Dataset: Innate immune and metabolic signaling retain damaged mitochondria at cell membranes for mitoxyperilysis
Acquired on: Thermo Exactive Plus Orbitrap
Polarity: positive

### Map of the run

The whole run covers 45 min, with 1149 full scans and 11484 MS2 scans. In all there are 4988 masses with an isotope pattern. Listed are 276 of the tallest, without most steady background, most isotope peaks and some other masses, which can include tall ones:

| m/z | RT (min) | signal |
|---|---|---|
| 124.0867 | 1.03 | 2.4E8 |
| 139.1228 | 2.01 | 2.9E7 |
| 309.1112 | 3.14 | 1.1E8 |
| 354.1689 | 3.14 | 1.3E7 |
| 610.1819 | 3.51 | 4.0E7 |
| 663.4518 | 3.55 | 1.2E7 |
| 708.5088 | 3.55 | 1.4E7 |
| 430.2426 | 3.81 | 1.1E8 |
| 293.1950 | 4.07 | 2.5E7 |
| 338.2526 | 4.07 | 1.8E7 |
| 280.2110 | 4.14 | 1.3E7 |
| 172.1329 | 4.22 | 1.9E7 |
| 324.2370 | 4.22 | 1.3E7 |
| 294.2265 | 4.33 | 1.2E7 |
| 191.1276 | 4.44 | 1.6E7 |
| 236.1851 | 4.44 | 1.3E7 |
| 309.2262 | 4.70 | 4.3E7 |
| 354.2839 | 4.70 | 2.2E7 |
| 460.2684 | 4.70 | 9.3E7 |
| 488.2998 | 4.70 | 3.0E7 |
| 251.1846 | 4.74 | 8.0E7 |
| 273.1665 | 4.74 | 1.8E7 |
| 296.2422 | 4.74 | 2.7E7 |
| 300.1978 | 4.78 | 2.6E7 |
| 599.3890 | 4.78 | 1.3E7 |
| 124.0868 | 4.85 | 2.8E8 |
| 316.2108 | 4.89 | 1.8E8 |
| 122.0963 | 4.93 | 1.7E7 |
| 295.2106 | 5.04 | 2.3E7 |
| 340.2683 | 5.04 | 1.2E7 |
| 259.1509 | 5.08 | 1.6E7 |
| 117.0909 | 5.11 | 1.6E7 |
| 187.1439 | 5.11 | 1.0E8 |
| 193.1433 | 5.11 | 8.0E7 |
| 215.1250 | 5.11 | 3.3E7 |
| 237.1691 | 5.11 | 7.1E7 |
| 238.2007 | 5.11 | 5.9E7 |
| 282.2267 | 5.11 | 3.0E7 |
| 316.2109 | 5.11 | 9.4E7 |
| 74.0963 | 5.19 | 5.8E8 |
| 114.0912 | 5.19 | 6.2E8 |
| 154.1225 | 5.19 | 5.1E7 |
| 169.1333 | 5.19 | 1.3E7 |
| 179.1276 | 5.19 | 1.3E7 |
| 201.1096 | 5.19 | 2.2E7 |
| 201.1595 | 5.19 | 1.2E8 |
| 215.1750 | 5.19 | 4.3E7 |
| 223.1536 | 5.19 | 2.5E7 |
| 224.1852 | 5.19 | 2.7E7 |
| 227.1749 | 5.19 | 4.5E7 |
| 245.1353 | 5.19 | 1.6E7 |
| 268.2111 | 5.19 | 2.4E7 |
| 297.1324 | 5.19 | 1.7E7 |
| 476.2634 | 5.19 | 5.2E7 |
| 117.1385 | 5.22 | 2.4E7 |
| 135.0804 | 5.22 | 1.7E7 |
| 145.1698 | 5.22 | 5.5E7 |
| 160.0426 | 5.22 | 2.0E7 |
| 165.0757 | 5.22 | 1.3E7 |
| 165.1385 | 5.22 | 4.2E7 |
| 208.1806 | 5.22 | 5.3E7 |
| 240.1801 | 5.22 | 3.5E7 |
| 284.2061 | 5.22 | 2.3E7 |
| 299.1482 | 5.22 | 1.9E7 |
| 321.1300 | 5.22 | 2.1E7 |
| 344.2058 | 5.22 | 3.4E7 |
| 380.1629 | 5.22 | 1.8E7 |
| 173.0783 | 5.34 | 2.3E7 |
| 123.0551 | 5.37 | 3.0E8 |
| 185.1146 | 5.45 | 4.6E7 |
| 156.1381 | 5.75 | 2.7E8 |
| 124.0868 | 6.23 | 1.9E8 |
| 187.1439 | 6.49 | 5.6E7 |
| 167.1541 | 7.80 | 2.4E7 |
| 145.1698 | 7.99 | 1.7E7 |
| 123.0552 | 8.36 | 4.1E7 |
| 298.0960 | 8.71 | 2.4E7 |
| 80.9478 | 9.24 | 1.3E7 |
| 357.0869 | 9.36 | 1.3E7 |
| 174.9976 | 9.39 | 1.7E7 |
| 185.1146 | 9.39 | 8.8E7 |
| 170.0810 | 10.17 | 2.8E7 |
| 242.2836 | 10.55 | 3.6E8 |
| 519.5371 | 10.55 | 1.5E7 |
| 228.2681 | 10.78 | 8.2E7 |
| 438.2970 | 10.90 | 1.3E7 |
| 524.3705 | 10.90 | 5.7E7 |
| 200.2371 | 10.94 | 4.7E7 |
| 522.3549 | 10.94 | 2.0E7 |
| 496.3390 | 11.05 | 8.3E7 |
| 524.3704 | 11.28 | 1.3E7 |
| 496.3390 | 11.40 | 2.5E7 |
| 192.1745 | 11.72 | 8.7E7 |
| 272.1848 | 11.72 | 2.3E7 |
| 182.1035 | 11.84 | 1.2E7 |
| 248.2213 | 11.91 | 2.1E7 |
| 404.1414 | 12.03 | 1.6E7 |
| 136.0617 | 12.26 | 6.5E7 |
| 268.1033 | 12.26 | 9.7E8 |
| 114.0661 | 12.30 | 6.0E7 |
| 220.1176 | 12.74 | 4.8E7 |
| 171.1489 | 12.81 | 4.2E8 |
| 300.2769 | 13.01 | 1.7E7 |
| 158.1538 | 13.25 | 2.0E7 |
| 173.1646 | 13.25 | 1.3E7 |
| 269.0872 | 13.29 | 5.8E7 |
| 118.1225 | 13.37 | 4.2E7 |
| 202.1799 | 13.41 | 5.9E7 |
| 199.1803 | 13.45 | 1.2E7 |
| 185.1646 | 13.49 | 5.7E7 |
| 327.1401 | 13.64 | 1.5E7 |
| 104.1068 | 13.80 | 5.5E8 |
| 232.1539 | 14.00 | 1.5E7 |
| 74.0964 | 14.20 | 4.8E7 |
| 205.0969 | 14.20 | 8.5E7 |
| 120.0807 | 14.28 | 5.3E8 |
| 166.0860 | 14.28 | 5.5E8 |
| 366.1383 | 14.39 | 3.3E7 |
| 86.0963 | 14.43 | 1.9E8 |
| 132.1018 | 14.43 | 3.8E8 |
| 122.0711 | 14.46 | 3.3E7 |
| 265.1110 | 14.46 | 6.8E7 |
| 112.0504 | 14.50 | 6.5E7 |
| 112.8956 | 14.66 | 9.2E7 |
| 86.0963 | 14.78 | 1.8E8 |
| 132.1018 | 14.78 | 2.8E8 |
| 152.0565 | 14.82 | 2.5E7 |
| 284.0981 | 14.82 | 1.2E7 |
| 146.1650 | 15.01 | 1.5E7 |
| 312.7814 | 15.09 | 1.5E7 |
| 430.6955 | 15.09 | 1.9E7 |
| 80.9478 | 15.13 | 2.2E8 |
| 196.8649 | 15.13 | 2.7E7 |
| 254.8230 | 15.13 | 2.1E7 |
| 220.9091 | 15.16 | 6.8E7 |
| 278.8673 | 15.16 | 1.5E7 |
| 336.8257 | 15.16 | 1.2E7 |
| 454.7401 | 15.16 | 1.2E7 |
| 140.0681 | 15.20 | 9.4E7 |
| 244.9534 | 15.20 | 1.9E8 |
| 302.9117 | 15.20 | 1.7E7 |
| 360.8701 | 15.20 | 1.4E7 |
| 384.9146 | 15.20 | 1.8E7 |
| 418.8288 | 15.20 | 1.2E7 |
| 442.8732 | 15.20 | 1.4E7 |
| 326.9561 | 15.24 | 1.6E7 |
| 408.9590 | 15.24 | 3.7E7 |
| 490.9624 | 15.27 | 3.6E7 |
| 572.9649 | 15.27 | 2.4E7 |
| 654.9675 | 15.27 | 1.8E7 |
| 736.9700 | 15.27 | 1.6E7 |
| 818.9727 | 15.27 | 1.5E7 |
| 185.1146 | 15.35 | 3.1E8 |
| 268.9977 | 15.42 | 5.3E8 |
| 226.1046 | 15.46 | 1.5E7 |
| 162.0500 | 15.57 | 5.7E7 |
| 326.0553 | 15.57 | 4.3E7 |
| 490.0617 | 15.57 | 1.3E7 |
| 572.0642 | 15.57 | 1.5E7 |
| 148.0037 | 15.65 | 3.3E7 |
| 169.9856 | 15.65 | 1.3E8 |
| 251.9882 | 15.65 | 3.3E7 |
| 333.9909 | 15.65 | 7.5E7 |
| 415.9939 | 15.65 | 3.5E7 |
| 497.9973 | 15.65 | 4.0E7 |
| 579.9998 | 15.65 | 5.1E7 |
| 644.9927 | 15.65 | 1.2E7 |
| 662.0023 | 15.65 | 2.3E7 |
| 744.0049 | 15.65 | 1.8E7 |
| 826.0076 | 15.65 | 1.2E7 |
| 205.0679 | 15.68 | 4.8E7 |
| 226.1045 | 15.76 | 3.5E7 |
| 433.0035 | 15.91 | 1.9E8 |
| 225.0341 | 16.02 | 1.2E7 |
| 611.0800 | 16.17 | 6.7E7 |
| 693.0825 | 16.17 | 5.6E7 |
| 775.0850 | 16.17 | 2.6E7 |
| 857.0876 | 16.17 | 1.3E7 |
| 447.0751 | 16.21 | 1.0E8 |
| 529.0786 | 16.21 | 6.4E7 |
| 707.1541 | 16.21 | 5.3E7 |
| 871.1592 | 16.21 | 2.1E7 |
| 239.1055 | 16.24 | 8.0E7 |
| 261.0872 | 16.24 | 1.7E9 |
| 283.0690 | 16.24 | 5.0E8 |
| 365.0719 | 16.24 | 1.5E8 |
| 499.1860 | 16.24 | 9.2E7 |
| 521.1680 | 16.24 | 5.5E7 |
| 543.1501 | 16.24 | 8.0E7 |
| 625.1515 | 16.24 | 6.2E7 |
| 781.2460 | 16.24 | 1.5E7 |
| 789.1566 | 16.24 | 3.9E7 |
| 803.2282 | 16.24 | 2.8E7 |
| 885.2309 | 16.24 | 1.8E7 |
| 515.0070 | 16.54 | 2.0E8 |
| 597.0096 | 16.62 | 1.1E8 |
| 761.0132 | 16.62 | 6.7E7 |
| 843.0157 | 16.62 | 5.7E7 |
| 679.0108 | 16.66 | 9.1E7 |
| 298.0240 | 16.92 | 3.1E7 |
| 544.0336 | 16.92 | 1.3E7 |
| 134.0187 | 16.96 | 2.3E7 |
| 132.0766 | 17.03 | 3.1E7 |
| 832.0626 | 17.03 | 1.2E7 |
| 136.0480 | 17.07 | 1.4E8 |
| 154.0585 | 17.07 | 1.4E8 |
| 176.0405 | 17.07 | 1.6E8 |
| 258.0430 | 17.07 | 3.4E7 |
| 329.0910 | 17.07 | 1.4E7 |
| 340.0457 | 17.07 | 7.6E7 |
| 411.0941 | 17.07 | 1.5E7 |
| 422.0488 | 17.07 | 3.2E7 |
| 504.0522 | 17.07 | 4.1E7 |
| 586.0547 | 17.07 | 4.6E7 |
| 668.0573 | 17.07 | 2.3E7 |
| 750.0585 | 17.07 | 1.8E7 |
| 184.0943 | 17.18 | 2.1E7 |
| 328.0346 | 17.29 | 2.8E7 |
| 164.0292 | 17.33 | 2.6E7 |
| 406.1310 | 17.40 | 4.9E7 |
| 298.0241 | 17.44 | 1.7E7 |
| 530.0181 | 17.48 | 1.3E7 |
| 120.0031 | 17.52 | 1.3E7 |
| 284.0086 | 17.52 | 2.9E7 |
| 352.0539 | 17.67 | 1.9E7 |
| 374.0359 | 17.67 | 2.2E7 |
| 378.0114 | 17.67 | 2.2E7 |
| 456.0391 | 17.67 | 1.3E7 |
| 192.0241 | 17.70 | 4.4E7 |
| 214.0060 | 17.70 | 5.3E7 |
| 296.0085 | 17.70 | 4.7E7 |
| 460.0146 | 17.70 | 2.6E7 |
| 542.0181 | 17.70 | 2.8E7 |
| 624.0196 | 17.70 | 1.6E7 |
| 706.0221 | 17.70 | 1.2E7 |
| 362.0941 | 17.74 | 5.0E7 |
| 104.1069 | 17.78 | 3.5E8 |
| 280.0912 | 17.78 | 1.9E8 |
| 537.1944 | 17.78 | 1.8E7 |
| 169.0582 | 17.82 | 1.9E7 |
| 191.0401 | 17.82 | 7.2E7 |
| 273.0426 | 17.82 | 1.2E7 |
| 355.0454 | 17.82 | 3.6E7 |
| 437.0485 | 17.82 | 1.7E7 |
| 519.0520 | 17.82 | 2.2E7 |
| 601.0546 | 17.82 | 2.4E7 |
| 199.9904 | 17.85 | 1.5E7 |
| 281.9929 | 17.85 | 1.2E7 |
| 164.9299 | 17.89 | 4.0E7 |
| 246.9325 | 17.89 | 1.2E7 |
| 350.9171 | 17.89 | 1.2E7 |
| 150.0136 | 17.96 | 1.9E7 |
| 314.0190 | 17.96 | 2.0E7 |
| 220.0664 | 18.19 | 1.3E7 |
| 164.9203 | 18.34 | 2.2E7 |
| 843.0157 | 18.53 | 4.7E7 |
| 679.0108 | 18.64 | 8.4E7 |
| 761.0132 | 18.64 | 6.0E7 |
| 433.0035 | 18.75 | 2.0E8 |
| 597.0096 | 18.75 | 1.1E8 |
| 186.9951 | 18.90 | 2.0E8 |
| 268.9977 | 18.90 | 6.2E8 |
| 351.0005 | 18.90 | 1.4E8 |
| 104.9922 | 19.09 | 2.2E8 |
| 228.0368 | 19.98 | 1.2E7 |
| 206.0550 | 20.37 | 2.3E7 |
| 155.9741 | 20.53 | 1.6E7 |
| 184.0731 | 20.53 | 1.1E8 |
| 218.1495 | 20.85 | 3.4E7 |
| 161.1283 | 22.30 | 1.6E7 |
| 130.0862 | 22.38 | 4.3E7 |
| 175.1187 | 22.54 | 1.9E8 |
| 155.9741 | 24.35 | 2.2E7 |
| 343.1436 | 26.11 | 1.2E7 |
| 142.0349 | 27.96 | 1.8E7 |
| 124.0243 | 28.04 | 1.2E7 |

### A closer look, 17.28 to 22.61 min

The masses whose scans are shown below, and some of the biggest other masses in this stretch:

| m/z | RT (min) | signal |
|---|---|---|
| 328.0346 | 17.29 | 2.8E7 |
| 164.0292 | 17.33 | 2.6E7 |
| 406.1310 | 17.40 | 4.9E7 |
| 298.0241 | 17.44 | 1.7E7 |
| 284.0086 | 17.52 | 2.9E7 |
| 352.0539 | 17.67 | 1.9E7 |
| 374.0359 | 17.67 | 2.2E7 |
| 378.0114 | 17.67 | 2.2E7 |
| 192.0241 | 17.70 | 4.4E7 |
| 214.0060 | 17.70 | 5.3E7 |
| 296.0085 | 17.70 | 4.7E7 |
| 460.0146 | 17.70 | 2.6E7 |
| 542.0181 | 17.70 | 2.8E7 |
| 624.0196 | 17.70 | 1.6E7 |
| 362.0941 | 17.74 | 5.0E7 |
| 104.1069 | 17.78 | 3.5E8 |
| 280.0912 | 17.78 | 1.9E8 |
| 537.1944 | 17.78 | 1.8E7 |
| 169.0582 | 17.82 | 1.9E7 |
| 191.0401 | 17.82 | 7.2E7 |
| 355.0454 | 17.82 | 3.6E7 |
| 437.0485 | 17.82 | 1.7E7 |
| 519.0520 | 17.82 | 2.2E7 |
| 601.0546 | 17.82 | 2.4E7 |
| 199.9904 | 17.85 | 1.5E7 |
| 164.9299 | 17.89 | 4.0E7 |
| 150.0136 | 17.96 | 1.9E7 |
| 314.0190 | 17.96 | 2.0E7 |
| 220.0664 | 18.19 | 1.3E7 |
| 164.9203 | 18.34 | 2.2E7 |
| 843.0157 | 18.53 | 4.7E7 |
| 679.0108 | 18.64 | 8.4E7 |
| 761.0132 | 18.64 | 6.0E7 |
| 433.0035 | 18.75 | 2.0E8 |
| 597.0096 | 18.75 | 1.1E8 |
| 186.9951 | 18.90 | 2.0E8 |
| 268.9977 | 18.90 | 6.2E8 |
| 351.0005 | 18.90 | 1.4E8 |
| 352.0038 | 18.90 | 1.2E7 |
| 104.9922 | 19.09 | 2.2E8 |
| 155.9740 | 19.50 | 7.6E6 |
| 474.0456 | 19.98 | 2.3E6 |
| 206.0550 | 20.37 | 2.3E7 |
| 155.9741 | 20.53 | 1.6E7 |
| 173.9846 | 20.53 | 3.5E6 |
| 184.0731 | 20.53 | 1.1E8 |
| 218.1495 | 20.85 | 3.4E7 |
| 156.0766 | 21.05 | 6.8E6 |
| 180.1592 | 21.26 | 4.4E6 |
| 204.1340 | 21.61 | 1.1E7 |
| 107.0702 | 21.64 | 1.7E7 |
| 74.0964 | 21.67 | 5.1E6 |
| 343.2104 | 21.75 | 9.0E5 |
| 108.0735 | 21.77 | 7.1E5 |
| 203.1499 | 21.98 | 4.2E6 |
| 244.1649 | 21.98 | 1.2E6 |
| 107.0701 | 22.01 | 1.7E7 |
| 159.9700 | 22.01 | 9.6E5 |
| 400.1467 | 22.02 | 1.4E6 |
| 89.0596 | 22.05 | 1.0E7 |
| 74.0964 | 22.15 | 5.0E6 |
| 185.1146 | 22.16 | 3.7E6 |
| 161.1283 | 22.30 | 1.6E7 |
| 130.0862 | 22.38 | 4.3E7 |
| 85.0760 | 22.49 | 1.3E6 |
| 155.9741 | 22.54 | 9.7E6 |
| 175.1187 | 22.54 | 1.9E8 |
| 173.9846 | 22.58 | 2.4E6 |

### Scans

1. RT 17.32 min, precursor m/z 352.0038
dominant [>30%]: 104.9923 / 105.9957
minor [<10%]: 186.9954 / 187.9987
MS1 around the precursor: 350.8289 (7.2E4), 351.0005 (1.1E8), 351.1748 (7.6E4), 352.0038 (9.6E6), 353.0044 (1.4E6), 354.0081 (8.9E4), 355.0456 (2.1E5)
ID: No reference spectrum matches. Candidate ion formulas, none certain: C9H16NNaO6PS2+, score 0.26.

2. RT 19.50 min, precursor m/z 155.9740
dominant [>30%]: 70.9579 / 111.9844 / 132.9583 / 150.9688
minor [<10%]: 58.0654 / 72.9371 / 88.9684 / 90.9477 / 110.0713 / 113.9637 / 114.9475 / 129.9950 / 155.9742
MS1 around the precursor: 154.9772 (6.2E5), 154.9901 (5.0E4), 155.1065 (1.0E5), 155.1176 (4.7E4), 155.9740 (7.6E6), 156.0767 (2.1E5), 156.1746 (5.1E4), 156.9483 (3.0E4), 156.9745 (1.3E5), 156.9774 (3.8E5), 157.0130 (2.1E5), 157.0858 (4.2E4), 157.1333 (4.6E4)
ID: Likely inorganic or metal-containing ion. Estimated probability 0.80.

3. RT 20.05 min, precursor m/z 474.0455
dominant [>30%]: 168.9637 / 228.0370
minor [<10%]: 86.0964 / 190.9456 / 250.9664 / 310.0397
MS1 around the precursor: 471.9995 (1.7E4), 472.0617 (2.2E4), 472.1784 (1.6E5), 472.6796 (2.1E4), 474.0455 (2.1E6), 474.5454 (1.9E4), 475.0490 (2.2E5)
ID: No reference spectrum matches. Formula: undetermined.

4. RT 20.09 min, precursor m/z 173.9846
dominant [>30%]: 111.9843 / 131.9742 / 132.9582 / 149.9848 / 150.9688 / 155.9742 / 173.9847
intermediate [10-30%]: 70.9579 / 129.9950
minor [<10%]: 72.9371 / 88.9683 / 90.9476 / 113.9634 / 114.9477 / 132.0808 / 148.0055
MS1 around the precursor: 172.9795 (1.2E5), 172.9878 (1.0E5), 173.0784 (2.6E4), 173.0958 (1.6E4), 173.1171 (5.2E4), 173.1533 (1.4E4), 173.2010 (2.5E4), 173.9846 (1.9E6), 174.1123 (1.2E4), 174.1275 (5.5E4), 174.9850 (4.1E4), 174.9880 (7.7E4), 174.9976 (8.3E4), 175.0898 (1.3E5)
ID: Likely inorganic or metal-containing ion. Estimated probability 0.80.

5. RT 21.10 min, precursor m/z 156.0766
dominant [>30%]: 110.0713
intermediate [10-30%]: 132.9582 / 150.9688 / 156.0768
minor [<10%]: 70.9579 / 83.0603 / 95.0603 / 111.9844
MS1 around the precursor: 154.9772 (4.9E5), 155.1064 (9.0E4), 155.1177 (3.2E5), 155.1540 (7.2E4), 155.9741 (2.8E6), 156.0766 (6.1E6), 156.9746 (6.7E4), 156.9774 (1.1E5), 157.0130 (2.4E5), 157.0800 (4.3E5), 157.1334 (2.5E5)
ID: [M+H]+ of C6H9N3O2; best candidate, uncertain: histidine, NC(Cc1c[nH]cn1)C(=O)O. Estimated probability 0.67. Likely class: Carboxylic acids and derivatives.
Candidates for C6H9N3O2 [M+H]+, with the chance of each: histidine, NC(Cc1c[nH]cn1)C(=O)O 67% | not listed 33%
Annotated peaks: 156.0768 C6H10N3O2+ precursor | 110.0713 C5H8N3+ (loss of CH2O2) | 95.0603 C5H7N2+ (loss of CH3NO2)

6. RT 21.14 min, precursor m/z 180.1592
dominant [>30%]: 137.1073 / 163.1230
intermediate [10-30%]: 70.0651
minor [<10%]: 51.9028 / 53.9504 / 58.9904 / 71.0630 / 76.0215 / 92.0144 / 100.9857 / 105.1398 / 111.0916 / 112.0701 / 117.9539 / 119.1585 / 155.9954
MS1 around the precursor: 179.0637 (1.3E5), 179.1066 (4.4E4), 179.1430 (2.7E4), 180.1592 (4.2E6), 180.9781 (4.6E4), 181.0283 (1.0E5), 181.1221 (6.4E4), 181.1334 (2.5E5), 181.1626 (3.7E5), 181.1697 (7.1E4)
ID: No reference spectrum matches. Formula: undetermined.

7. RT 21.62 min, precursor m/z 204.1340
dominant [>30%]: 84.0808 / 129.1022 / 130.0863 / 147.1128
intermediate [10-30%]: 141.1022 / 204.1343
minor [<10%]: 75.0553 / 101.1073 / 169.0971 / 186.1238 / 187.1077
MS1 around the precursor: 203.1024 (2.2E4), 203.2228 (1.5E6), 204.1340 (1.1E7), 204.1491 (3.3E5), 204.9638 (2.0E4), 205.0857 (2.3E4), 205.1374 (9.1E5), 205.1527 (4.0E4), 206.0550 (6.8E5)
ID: [M+H]+ of C8H17N3O3; a weak lead is GK dipeptide, NCCCCC(NC(=O)CN)C(=O)O or something close to it. Estimated probability 0.51. Likely class: Carboxylic acids and derivatives.
Annotated peaks: 204.1343 C8H18N3O3+ precursor | 187.1077 C8H15N2O3+ (loss of NH3) | 186.1238 C8H16N3O2+ (loss of H2O) | 169.0971 C8H13N2O2+ (loss of H2O + NH3) | 147.1128 C6H15N2O2+ (loss of C2H3NO) | 141.1022 C7H13N2O+ (loss of CH5NO2) | 130.0863 C6H12NO2+ (loss of C2H6N2O) | 129.1022 C6H13N2O+ (loss of C2H5NO2) | 101.1073 C5H13N2+ | 84.0808 C5H10N+

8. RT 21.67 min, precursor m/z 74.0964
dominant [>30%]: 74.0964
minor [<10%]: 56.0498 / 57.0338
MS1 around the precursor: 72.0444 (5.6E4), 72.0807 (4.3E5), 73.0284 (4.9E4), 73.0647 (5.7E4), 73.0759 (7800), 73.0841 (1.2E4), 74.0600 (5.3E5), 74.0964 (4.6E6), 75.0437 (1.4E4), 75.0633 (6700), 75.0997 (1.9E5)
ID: Ion formula C4H12N+; adduct and structure open.

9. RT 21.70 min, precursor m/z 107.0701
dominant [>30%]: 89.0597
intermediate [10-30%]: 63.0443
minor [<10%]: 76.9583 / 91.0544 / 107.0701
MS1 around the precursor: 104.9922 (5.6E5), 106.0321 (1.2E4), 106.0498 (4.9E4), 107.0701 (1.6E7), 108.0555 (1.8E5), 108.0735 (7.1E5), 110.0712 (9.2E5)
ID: [M+H]+ of C4H10O3, probably Diethylene glycol, OCCOCCO. Estimated probability 0.71.
Candidates for C4H10O3 [M+H]+, with the chance of each: Diethylene glycol, OCCOCCO 71% | not listed 29%
Annotated peaks: 107.0701 C4H11O3+ precursor | 89.0597 C4H9O2+ (loss of H2O) | 63.0443 C2H7O2+ (loss of C2H4O)

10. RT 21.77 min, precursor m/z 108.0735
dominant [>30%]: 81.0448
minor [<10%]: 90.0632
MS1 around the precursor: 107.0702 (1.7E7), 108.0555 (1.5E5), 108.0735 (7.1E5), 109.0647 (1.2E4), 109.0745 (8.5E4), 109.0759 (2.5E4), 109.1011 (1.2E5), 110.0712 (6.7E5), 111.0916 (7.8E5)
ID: Tentative composition C4H11O3+. What was isolated is the M+1 isotope of that ion.

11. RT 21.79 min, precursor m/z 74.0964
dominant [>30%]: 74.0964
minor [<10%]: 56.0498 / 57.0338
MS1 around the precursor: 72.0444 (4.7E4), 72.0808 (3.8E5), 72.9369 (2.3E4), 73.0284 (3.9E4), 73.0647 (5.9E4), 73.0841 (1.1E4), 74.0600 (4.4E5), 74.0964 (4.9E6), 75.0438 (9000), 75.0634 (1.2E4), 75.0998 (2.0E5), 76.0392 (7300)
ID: Ion formula C4H12N+; adduct and structure open.

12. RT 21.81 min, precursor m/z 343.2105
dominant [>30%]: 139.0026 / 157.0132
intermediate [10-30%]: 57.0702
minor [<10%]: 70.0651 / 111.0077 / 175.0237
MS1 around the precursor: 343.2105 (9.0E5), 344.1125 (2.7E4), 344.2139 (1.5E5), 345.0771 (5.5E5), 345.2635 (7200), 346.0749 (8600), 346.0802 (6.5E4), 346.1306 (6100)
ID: [M+H]+ of C18H30O6; a weak lead is tributyl (Z)-prop-1-ene-1,2,3-tricarboxylate, CCCCOC(=O)C=C(CC(=O)OCCCC)C(=O)OCCCC or something close to it. Estimated probability 0.53.
Annotated peaks: 157.0132 C6H5O5+ | 111.0077 C5H3O3+ | 57.0702 C4H9+

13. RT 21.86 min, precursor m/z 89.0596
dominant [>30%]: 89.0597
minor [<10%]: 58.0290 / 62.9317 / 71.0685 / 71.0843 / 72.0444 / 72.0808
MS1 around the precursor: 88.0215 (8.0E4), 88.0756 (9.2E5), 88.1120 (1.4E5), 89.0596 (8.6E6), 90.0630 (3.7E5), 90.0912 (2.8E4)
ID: Tentative composition C4H9O2+. This ion alone may not settle the call.

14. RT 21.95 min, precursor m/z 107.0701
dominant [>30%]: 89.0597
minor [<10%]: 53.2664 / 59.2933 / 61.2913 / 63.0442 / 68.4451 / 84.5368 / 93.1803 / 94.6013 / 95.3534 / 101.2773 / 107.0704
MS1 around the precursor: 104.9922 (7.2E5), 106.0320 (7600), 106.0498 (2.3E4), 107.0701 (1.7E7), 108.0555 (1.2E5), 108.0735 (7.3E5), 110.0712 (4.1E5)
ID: [M+H]+ of C4H10O3, probably Diethylene glycol, OCCOCCO. Estimated probability 0.71. Likely class: Organooxygen compounds.
Candidates for C4H10O3 [M+H]+, with the chance of each: Diethylene glycol, OCCOCCO 71% | not listed 29%
Annotated peaks: 107.0704 C4H11O3+ precursor | 89.0597 C4H9O2+ (loss of H2O) | 63.0442 C2H7O2+ (loss of C2H4O)

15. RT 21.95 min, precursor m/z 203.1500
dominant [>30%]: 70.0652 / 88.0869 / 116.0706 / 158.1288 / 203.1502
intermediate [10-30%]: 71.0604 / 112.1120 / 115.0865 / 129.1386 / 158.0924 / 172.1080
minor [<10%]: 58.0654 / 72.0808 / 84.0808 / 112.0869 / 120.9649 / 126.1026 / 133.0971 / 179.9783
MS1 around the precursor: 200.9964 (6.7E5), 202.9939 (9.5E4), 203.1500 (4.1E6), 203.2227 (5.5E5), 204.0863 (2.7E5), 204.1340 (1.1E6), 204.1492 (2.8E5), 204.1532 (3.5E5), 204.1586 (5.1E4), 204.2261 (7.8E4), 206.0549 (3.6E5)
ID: [M+H]+ of C8H18N4O2; best candidate, uncertain: Symmetric dimethylarginine, CN=C(NC)NCCCC(N)C(=O)O. Estimated probability 0.52.
Candidates for C8H18N4O2 [M+H]+, with the chance of each: Symmetric dimethylarginine, CN=C(NC)NCCCC(N)C(=O)O 52% | N,N-dimethylarginine, [H]N=C(NCCCC(N)C(=O)O)N(C)C 12% | not listed 36%
Annotated peaks: 203.1502 C8H19N4O2+ precursor | 172.1080 C7H14N3O2+ (loss of CH5N) | 158.1288 C7H16N3O+ (loss of CH3NO) | 158.0924 C6H12N3O2+ (loss of C2H7N) | 133.0971 C5H13N2O2+ (loss of C3H6N2) | 129.1386 C7H17N2+ (loss of CH2N2O2) | 116.0706 C5H10NO2+ (loss of C3H9N3) | 115.0865 C5H11N2O+ (loss of C3H8N2O) | 112.1120 C7H14N+ (loss of CH5N3O2) | 88.0869 C3H10N3+ | 84.0808 C5H10N+ | 72.0808 C4H10N+ | 71.0604 C3H7N2+ | 70.0652 C4H8N+

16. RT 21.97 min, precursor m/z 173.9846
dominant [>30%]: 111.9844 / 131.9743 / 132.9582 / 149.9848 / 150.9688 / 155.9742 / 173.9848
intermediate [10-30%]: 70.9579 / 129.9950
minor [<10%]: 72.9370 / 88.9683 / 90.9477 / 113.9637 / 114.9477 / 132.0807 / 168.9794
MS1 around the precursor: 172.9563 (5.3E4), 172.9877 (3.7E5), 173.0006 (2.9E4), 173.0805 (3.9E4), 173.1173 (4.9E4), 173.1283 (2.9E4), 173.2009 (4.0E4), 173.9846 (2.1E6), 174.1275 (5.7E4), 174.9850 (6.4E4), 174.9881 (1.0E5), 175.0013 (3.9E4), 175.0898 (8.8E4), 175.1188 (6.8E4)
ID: Likely inorganic or metal-containing ion. Estimated probability 0.80.

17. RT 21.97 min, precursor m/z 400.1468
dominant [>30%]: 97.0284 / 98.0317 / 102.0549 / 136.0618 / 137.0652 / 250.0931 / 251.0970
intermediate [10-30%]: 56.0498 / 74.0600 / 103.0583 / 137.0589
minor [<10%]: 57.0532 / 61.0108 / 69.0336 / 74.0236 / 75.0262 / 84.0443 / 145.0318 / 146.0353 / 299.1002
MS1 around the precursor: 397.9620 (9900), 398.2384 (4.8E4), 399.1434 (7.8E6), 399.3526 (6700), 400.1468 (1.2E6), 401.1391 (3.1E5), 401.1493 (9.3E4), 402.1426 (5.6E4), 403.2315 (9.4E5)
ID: Ion formula C15H23N6O5S+; adduct and structure open. What was isolated is the M+1 isotope of that ion. Estimated probability 0.98.

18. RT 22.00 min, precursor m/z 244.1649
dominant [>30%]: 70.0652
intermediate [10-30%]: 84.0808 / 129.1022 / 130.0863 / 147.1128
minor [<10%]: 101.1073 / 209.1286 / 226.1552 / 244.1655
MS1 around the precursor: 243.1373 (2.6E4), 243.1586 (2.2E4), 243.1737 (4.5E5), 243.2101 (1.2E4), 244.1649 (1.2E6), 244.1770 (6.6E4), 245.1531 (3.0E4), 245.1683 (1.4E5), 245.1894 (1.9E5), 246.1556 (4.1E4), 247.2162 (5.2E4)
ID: [M+H]+ of C11H21N3O3; a weak lead is Lysylproline, NCCCCC(N)C(=O)N1CCCC1C(=O)O or something close to it. Estimated probability 0.50.
Candidates for C11H21N3O3 [M+H]+, with the chance of each: Lysylproline, NCCCCC(N)C(=O)N1CCCC1C(=O)O 17% | prolyllysine, NCCCCC(NC(=O)C1CCCN1)C(=O)O 14% | not listed 69%
Annotated peaks: 244.1655 C11H22N3O3+ precursor | 147.1128 C6H15N2O2+ (loss of C5H7NO) | 130.0863 C6H12NO2+ | 129.1022 C6H13N2O+ | 101.1073 C5H13N2+ | 84.0808 C5H10N+ | 70.0652 C4H8N+

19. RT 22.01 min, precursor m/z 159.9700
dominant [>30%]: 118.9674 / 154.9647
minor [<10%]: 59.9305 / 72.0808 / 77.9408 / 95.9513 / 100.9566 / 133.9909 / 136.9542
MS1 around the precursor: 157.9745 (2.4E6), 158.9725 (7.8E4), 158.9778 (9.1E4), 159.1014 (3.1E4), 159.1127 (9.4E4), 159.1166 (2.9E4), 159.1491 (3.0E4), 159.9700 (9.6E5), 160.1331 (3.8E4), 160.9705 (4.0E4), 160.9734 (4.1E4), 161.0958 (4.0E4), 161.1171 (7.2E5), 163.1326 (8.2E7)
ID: Likely inorganic or metal-containing ion. Estimated probability 0.80.

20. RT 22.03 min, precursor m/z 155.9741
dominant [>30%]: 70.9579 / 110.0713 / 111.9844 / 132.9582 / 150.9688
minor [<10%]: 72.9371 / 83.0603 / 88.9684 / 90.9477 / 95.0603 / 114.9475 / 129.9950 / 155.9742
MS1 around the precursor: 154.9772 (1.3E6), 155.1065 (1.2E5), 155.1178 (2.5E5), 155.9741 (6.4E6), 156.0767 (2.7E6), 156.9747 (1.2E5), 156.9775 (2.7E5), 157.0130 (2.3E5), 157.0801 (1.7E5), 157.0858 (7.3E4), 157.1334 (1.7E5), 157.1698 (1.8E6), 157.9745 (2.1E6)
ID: Likely inorganic or metal-containing ion. Estimated probability 0.80.

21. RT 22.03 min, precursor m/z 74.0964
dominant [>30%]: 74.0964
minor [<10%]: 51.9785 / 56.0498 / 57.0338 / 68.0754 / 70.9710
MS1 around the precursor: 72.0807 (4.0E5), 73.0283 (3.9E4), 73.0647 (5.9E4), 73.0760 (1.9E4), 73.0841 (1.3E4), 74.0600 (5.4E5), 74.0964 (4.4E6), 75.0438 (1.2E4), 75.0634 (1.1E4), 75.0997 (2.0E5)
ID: Ion formula C4H12N+; adduct and structure open. A better scan would help confirm this.

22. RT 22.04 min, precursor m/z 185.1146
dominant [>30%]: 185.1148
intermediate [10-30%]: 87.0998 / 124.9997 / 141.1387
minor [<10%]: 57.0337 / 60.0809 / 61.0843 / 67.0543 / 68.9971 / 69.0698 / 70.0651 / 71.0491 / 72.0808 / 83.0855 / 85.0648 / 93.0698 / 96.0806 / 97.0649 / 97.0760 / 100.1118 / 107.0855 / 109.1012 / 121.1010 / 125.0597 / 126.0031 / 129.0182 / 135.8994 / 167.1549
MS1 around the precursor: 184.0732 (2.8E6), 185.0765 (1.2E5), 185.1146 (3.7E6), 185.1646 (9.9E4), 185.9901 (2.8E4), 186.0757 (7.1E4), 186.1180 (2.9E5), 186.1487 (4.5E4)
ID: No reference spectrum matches. Formula: undetermined. By mass alone: 125.0597 C7H9O2+, 60.0809 C3H10N+.

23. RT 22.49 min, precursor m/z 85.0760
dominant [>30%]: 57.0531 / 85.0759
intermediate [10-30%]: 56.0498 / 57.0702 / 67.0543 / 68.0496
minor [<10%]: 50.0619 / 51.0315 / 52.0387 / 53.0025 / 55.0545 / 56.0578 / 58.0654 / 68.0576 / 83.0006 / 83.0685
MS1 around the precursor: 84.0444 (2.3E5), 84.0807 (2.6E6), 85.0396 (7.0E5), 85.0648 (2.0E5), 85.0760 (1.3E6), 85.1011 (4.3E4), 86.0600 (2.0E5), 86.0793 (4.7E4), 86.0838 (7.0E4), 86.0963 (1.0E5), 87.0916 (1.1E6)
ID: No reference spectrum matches. Formula: undetermined. Mass differences fit NH3 to 68.0496, HCN to 58.0654. By mass alone: 68.0496 C4H6N+, 58.0654 C3H8N+, 57.0702 C4H9+, 56.0498 C3H6N+, 55.0545 C4H7+.

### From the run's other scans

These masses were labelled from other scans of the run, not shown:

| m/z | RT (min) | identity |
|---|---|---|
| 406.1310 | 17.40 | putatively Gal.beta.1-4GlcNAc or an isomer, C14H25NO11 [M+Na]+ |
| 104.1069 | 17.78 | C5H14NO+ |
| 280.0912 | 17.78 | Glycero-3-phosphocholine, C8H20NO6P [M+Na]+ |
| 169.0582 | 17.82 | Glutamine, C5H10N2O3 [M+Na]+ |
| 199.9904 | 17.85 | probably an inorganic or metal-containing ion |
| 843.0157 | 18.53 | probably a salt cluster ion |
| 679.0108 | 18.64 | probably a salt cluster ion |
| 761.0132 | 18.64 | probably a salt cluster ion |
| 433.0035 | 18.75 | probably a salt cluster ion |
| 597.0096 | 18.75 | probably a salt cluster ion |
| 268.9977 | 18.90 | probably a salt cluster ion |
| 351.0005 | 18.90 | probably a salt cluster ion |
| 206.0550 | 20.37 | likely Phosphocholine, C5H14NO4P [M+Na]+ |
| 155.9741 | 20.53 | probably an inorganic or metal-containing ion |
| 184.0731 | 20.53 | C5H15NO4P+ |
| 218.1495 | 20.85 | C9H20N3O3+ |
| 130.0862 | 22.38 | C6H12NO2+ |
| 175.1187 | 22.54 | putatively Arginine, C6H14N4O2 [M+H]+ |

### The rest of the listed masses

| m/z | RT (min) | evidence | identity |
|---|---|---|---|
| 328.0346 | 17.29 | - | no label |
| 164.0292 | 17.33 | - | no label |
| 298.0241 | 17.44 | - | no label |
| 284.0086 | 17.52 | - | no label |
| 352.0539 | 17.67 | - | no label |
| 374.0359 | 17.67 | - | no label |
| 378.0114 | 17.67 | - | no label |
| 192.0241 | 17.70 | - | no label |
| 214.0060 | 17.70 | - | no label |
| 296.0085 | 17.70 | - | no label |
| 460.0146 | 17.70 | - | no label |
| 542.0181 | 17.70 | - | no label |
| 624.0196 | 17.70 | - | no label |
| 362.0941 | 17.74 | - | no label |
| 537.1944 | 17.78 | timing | probably [2M+Na]+ of the molecule that gives 280.0912 (Glycero-3-phosphocholine) |
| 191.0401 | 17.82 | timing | probably [M+2Na-H]+ of the molecule that gives 169.0582 (Glutamine) |
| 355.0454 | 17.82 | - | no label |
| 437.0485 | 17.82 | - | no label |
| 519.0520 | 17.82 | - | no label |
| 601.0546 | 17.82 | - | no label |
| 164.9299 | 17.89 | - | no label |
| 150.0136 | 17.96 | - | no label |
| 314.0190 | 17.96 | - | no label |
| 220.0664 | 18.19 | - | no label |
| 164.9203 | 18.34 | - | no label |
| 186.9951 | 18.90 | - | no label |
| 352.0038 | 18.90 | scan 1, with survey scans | probably an isotope peak of 351.0005 |
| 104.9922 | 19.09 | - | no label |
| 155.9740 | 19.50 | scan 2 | probably an inorganic or metal-containing ion |
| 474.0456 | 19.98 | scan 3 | no label |
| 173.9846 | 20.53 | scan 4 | probably an inorganic or metal-containing ion |
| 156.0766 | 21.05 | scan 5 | tentatively histidine, C6H9N3O2 [M+H]+ |
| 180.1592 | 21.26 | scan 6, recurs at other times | no label (perhaps background, or a peak's tail) |
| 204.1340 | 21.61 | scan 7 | tentatively GK dipeptide or an isomer, C8H17N3O3 [M+H]+ |
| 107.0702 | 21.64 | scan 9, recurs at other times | likely Diethylene glycol, C4H10O3 [M+H]+, usually a lab contaminant (perhaps background, or a peak's tail) |
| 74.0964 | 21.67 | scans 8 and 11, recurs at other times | probably C4H12N+ (perhaps background, or a peak's tail) |
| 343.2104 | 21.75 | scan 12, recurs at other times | tentatively tributyl (Z)-prop-1-ene-1,2,3-tricarboxylate or an isomer, C18H30O6 [M+H]+, usually a lab contaminant (perhaps background, or a peak's tail) |
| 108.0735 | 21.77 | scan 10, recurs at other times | perhaps an isotope peak of C4H11O3+ (perhaps background, or a peak's tail) |
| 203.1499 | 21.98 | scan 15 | tentatively Symmetric dimethylarginine, C8H18N4O2 [M+H]+ |
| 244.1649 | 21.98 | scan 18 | tentatively Lysylproline or an isomer, C11H21N3O3 [M+H]+ |
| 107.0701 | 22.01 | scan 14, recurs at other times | likely Diethylene glycol, C4H10O3 [M+H]+, usually a lab contaminant (perhaps background, or a peak's tail) |
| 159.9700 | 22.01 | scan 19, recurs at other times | probably an inorganic or metal-containing ion (perhaps background, or a peak's tail) |
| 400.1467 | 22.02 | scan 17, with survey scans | probably an isotope peak of 399.1433 |
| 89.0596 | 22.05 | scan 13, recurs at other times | tentatively C4H9O2+ (perhaps background, or a peak's tail) |
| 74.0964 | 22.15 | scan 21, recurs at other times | probably C4H12N+ (perhaps background, or a peak's tail) |
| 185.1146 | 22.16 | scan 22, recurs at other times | no label (perhaps background, or a peak's tail) |
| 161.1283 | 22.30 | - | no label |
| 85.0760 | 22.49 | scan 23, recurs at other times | no label (perhaps background, or a peak's tail) |
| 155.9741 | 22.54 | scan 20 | probably an inorganic or metal-containing ion |
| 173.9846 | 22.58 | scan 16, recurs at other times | probably an inorganic or metal-containing ion (perhaps background, or a peak's tail) |

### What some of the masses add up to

- At 17.78 min, 2 masses probably come from one molecule, Glycero-3-phosphocholine (C8H20NO6P): 280.0912 [M+Na]+ and 537.1944 [2M+Na]+.
- At 17.82 min, 2 masses probably come from one molecule, Glutamine (C5H10N2O3): 169.0582 [M+Na]+ and 191.0401 [M+2Na-H]+.